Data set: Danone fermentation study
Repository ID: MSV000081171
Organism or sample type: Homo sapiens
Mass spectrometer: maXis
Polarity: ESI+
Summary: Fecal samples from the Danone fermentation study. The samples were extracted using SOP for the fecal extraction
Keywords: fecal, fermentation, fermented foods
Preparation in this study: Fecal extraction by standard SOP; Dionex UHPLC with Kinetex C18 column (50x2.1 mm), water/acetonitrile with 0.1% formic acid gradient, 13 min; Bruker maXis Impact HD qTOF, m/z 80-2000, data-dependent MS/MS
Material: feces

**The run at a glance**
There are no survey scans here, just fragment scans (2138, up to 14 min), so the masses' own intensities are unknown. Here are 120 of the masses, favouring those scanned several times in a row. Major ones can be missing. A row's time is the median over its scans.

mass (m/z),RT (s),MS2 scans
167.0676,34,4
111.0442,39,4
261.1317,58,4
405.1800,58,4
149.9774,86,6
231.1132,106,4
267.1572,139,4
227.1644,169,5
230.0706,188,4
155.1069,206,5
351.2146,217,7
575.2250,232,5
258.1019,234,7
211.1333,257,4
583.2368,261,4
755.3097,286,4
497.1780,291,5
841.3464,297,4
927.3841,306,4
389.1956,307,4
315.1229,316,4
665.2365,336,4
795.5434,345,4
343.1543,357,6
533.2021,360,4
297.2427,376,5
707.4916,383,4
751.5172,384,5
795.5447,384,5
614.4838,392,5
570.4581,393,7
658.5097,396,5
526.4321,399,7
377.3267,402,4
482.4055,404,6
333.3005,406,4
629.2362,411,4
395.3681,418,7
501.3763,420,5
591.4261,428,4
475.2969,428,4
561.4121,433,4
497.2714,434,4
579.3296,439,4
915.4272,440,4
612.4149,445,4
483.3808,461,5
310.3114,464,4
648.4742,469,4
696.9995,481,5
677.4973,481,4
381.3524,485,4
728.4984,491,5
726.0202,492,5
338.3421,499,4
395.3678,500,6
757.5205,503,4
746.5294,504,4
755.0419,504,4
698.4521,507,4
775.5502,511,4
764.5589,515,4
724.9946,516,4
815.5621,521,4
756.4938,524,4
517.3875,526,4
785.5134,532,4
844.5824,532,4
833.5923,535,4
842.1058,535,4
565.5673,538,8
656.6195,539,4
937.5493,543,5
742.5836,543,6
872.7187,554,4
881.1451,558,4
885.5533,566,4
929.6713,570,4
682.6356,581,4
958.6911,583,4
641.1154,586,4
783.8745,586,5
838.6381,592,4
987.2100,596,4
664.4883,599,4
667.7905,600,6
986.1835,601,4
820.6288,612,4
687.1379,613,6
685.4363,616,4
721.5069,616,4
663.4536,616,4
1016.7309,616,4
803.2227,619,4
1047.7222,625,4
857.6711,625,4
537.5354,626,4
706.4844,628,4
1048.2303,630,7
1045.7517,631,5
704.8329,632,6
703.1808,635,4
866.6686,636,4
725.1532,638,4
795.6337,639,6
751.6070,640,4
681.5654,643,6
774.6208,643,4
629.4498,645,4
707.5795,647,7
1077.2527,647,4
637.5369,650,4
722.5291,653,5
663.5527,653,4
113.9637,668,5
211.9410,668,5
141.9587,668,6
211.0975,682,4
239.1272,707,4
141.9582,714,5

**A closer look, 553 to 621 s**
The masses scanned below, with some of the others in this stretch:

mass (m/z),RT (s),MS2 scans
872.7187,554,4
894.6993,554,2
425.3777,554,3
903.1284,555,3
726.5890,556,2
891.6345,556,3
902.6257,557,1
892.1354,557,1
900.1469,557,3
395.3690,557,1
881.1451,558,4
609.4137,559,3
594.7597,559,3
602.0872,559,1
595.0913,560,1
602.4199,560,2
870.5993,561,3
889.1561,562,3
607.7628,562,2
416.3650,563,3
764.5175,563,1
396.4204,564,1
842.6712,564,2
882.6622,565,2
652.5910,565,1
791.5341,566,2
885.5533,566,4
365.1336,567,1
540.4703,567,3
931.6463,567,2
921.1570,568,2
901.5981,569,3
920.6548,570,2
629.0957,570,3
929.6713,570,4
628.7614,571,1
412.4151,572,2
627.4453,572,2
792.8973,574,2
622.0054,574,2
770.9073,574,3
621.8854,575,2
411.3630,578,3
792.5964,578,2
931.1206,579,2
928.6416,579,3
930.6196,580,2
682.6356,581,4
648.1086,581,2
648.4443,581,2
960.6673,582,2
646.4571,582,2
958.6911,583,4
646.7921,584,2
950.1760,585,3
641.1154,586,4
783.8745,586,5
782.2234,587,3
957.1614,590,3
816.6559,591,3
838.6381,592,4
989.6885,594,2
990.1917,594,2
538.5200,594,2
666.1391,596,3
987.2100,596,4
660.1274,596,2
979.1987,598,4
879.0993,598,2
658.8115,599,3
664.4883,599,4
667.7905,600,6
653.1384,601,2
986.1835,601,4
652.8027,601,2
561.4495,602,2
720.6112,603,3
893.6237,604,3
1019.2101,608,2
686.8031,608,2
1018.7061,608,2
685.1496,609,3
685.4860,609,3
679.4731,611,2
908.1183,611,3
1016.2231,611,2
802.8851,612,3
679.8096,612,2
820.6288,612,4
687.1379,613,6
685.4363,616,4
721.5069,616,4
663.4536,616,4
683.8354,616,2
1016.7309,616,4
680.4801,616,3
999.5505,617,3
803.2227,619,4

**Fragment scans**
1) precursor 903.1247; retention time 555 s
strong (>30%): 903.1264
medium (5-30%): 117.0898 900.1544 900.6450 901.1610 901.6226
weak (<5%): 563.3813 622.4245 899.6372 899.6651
No confident match or formula.

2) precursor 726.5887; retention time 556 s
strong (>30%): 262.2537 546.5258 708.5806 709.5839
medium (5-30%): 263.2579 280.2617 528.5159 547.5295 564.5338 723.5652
Tentatively the lipid HexCer 36:2;O2 (C42H79NO8, [M+H]+). Confidence 0.63.
Peaks:
  262.2537: C18H32N+
  280.2617: C18H34NO+
  528.5159: C36H66NO+ (C6H14O7 lost)
  546.5258: C36H68NO2+ (C6H12O6 lost)
  564.5338: C36H70NO3+ (C6H10O5 lost)

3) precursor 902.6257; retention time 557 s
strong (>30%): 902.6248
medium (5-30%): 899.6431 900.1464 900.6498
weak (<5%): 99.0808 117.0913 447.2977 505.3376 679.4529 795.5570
Fragments with one fitting formula: 117.0913 C6H13O2+, 99.0808 C6H11O+.

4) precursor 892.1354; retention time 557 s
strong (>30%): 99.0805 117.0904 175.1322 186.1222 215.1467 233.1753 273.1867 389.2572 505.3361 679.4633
Fragments with one fitting formula: 99.0805 C6H11O+.

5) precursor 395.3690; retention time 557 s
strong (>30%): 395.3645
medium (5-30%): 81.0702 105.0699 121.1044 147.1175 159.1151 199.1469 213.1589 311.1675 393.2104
Best ion formula, uncertain: C29H47+. A better scan would help confirm this.

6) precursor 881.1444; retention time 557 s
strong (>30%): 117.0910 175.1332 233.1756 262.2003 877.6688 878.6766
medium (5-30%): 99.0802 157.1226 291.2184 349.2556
Fragments with one fitting formula: 157.1226 C9H17O2+, 117.0910 C6H13O2+.

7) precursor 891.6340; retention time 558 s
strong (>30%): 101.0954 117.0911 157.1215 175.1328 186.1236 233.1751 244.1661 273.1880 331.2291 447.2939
Fragments with one fitting formula: 117.0911 C6H13O2+.

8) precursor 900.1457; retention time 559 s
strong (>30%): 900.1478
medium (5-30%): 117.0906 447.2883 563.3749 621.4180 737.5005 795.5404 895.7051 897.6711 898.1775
Unknown.

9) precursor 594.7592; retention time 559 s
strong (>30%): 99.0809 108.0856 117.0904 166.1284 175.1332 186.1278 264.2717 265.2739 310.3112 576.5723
Fragments with one fitting formula: 99.0809 C6H11O+.

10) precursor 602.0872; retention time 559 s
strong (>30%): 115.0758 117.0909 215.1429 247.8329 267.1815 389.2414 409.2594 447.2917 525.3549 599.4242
Fragments with one fitting formula: 115.0758 C6H11O2+.

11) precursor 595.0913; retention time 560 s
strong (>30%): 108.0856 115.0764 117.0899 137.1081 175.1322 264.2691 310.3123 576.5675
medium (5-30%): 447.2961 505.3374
Unknown.

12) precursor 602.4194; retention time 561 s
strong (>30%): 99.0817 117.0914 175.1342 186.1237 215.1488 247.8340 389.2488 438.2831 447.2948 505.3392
Fragments with one fitting formula: 117.0914 C6H13O2+.

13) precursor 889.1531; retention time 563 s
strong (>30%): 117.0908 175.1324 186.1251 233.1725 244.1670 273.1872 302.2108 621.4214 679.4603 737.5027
Unknown.

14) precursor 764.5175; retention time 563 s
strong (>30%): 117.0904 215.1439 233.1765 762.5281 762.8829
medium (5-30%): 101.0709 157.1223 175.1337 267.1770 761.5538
Best ion formula, uncertain: C43H75NO8P+. A better scan would help confirm this.

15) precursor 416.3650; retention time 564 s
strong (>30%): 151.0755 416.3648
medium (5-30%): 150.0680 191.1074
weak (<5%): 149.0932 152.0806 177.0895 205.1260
Formula candidates: C24H51NO2P+ 0.14.

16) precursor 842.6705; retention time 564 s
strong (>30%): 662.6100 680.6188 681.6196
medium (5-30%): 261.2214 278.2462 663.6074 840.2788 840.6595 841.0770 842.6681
Likely formula C48H91NO10 ([M+H]+, ion C48H92NO10+). Confidence 0.81.
Peaks:
  261.2214: C18H29O+
  278.2462: C18H32NO+
  662.6100: C42H80NO4+ (C6H12O6 lost)
  663.6074: C46H79O2+
  680.6188: C42H82NO5+ (C6H10O5 lost)
  842.6681: C48H92NO10+ precursor

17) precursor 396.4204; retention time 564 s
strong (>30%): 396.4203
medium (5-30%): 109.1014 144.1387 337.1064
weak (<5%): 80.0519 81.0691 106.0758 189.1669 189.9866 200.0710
Best ion formula, uncertain: C26H54NO+. A better scan would help confirm this.

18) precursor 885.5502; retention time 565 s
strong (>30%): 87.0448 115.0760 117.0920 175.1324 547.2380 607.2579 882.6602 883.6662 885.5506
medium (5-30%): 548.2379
Likely formula C55H72N4O6 ([M+H]+, ion C55H73N4O6+). Confidence 0.77.
Peaks:
  87.0448: C4H7O2+
  115.0760: C6H11O2+
  175.1324: C9H19O3+
  548.2379: C33H32N4O4+•
  607.2579: C35H35N4O6+
  885.5506: C55H73N4O6+ precursor

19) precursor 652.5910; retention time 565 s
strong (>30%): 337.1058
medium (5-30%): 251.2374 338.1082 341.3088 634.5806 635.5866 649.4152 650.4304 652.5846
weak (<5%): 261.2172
Best ion formula, uncertain: C40H78NO5+. A better scan would help confirm this.

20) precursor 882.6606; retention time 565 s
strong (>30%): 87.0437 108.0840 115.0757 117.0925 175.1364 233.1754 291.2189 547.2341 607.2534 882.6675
Fragments with one fitting formula: 115.0757 C6H11O2+, 87.0437 C4H7O2+.

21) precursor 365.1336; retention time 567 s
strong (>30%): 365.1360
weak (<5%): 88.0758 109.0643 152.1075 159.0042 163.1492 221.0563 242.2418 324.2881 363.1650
Best ion formula, uncertain: C20H22NaO5+. A better scan would help confirm this.

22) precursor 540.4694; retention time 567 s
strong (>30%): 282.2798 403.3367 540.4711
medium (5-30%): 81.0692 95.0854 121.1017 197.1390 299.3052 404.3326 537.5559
Fragments with one fitting formula: 121.1017 C9H13+, 95.0854 C7H11+, 81.0692 C6H9+.

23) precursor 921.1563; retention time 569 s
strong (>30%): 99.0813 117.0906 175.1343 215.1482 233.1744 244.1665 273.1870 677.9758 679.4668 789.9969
Unassigned.

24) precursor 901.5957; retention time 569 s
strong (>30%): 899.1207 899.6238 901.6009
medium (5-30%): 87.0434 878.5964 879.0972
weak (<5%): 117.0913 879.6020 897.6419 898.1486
Fragments with one fitting formula: 117.0913 C6H13O2+, 87.0434 C4H7O2+.

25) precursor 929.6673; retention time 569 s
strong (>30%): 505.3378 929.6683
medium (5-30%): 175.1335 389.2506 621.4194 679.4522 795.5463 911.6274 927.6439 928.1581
No confident match or formula.

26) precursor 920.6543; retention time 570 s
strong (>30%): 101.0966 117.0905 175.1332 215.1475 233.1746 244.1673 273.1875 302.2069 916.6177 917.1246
Fragments with one fitting formula: 101.0966 C6H13O+.

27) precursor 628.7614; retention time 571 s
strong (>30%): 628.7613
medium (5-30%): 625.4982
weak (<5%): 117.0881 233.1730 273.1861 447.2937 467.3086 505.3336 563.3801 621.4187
Reads as inorganic or metal-containing ion. A better scan would help confirm this. Confidence 0.78.

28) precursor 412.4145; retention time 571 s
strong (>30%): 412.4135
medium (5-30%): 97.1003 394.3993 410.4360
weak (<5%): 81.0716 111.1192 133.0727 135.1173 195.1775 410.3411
Best ion formula, uncertain: C26H54NO2+.

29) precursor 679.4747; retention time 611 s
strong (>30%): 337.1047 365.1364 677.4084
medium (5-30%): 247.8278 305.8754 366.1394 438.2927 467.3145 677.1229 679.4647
Not annotated.

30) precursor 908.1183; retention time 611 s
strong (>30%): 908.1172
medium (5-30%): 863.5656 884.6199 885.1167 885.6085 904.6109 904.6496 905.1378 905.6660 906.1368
No confident match or formula.

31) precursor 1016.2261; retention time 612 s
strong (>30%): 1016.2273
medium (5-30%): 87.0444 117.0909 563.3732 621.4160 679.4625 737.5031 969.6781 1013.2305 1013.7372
Fragments with one fitting formula: 87.0444 C4H7O2+.

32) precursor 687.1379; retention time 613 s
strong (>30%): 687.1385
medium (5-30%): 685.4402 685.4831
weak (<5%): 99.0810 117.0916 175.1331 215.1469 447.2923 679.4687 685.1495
Fragments with one fitting formula: 117.0916 C6H13O2+, 99.0810 C6H11O+.

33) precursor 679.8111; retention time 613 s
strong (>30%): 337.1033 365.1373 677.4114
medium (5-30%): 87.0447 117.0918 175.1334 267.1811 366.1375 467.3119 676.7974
Fragments with one fitting formula: 117.0918 C6H13O2+, 87.0447 C4H7O2+.

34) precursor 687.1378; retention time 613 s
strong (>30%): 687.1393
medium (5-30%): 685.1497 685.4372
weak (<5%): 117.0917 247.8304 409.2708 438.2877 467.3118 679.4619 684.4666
Fragments with one fitting formula: 117.0917 C6H13O2+.

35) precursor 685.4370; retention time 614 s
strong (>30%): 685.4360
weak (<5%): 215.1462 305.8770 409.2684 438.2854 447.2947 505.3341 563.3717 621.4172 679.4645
Best ion formula, uncertain: C42H63NaO4P+. Another ion of the same compound would help confirm this.

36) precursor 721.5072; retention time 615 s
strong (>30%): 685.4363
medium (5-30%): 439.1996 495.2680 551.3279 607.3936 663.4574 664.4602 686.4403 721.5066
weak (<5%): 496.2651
Best ion formula, uncertain: C44H70N2O4P+. Another ion of the same compound would help confirm this. Some main peaks are unassigned, so the spectrum may be mixed.

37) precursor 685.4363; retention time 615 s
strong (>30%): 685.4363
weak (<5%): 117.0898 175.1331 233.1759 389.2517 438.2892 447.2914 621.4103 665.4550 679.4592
Best ion formula, uncertain: C42H63NaO4P+. Another ion of the same compound would help confirm this.

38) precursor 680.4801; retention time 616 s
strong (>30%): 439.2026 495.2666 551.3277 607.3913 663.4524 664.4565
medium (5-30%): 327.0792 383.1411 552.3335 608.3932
Likely Tris(2,4-di-tert-butylphenyl)phosphate, CC(C)(C)c1ccc(OP(=O)(Oc2ccc(C(C)(C)C)cc2C(C)(C)C)Oc2ccc(C(C)(C)C)cc2C(C)(C)C)c(C(C)(C)C)c1 (C42H63O4P, [M+NH4]+). Confidence 0.81. Class: Organic phosphoric acids and derivatives.
Possible structures for C42H63O4P [M+NH4]+ (probability):
  0.81 Tris(2,4-di-tert-butylphenyl)phosphate, CC(C)(C)c1ccc(OP(=O)(Oc2ccc(C(C)(C)C)cc2C(C)(C)C)Oc2ccc(C(C)(C)C)cc2C(C)(C)C)c(C(C)(C)C)c1
  0.19 none of these
Peaks:
  383.1411: C22H24O4P+
  439.2026: C26H32O4P+
  495.2666: C30H40O4P+ (C12H27N lost)
  551.3277: C34H48O4P+ (C8H19N lost)
  607.3913: C38H56O4P+ (C4H11N lost)
  663.4524: C42H64O4P+ (NH3 lost)

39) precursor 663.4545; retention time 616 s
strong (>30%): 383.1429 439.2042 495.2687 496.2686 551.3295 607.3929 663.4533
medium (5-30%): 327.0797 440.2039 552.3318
Appears at about the same time as scan 38, and together they fit one molecule, C42H63O4P, as [M+NH4]+ there and [M+H]+ here. C42H63O4P, seen as [M+H]+. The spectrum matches Tris(2,4-di-tert-butylphenyl)phosphate, CC(C)(C)c1ccc(OP(=O)(Oc2ccc(C(C)(C)C)cc2C(C)(C)C)Oc2ccc(C(C)(C)C)cc2C(C)(C)C)c(C(C)(C)C)c1 (MSI level 2).
Peaks:
  439.2042: C26H32O4P+
  551.3295: C34H48O4P+ (C8H16 lost)
  607.3929: C38H56O4P+ (C4H8 lost)
  663.4533: C42H64O4P+ precursor

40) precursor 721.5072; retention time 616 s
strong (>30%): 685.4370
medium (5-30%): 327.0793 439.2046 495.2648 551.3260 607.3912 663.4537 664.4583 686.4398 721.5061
Best ion formula, uncertain: C44H70N2O4P+. Another ion of the same compound would help confirm this. Some main peaks are unassigned, so the spectrum may be mixed.

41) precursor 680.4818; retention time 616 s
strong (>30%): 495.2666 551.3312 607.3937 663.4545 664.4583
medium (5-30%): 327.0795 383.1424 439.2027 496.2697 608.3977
Likely Tris(2,4-di-tert-butylphenyl)phosphate, CC(C)(C)c1ccc(OP(=O)(Oc2ccc(C(C)(C)C)cc2C(C)(C)C)Oc2ccc(C(C)(C)C)cc2C(C)(C)C)c(C(C)(C)C)c1 (C42H63O4P, [M+NH4]+). Confidence 0.75. Class: Organic phosphoric acids and derivatives.
Possible structures for C42H63O4P [M+NH4]+ (probability):
  0.75 Tris(2,4-di-tert-butylphenyl)phosphate, CC(C)(C)c1ccc(OP(=O)(Oc2ccc(C(C)(C)C)cc2C(C)(C)C)Oc2ccc(C(C)(C)C)cc2C(C)(C)C)c(C(C)(C)C)c1
  0.25 none of these
Peaks:
  383.1424: C22H24O4P+
  439.2027: C26H32O4P+
  495.2666: C30H40O4P+ (C12H27N lost)
  607.3937: C38H56O4P+ (C4H11N lost)
  608.3977: C38H57O4P+•
  663.4545: C42H64O4P+ (NH3 lost)
  664.4583: C42H65O4P+•

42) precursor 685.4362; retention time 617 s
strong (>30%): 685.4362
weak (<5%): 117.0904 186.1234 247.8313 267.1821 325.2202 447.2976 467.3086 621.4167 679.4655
Appears at about the same time as scan 38, and together they fit one molecule, C42H63O4P, as [M+NH4]+ there and [M+Na]+ here. So this ion is probably C42H63NaO4P+.

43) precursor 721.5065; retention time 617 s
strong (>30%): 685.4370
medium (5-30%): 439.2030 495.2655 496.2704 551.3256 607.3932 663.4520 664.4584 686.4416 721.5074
Best ion formula, uncertain: C44H70N2O4P+. Another ion of the same compound would help confirm this. Some main peaks are unassigned, so the spectrum may be mixed.

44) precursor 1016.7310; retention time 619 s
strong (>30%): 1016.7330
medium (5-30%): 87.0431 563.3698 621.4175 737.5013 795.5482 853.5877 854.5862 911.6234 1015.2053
Fragments with one fitting formula: 87.0431 C4H7O2+.

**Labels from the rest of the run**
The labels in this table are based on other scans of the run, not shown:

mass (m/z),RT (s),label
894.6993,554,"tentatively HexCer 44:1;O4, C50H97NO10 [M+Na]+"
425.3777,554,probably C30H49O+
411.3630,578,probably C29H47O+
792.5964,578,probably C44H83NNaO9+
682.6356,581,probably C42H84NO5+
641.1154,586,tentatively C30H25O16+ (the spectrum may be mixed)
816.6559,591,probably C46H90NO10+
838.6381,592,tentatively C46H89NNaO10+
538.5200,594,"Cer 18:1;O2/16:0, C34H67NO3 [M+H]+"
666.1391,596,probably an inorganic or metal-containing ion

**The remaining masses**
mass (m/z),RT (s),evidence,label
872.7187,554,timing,probably [M+H]+ of the molecule that gives 894.6993 (tentatively HexCer 44:1;O4)
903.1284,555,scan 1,not assigned
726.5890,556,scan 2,"tentatively HexCer 36:2;O2, C42H79NO8 [M+H]+"
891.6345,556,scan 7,not assigned
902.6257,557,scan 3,not assigned
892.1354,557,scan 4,not assigned
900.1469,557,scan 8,not assigned
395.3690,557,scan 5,tentatively C29H47+
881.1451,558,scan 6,not assigned
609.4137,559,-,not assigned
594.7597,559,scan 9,not assigned
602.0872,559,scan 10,not assigned
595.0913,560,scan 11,not assigned
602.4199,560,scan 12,not assigned
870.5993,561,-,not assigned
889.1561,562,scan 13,not assigned
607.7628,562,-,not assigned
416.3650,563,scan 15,not assigned
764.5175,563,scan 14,tentatively C43H75NO8P+
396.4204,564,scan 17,tentatively C26H54NO+
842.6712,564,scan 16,probably C48H91NO10 [M+H]+
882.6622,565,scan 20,not assigned
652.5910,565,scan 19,tentatively C40H78NO5+
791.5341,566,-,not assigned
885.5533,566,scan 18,probably C55H72N4O6 [M+H]+
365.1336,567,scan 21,tentatively C20H22NaO5+
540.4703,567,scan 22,not assigned
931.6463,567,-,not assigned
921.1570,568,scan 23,not assigned
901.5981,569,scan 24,not assigned
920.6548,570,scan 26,not assigned
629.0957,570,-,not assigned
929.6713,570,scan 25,not assigned
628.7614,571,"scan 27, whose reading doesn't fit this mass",not assigned
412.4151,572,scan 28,tentatively C26H54NO2+
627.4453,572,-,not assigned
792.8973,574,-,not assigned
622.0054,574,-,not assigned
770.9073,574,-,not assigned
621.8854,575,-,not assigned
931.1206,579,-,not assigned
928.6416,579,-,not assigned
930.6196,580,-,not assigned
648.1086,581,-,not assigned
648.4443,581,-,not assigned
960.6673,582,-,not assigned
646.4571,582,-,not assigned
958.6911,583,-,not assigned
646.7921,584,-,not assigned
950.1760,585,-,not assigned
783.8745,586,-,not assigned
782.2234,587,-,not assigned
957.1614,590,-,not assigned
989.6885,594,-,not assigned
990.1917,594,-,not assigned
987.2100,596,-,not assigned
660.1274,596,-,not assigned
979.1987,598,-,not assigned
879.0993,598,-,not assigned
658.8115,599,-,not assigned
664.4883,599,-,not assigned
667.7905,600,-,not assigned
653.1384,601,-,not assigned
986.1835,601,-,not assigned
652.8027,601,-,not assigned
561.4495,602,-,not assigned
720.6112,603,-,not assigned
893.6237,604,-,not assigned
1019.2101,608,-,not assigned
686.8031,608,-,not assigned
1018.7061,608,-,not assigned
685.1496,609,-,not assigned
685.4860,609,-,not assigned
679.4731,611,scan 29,not assigned
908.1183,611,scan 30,not assigned
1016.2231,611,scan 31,not assigned
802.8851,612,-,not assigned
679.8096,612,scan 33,not assigned
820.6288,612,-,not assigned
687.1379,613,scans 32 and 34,not assigned
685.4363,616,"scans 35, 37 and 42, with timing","probably [M+Na]+ of the molecule that gives 663.4536 (putatively Tris(2,4-di-tert-butylphenyl)phosphate), usually a lab contaminant"
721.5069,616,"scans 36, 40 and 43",tentatively C44H70N2O4P+ (the spectrum may be mixed)
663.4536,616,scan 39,"putatively Tris(2,4-di-tert-butylphenyl)phosphate, C42H63O4P [M+H]+, usually a lab contaminant"
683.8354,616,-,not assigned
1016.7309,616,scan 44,not assigned
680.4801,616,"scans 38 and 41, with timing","probably [M+NH4]+ of the molecule that gives 663.4536 (putatively Tris(2,4-di-tert-butylphenyl)phosphate), usually a lab contaminant"
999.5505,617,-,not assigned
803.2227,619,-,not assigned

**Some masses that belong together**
- At 554 s, 2 masses probably come from one molecule, tentatively HexCer 44:1;O4 (C50H97NO10): 894.6993 [M+Na]+ and 872.7187 [M+H]+.
- At 616 s, 3 masses probably come from one molecule, putatively Tris(2,4-di-tert-butylphenyl)phosphate (C42H63O4P), usually a lab contaminant: 663.4536 [M+H]+, 685.4363 [M+Na]+ and 680.4801 [M+NH4]+.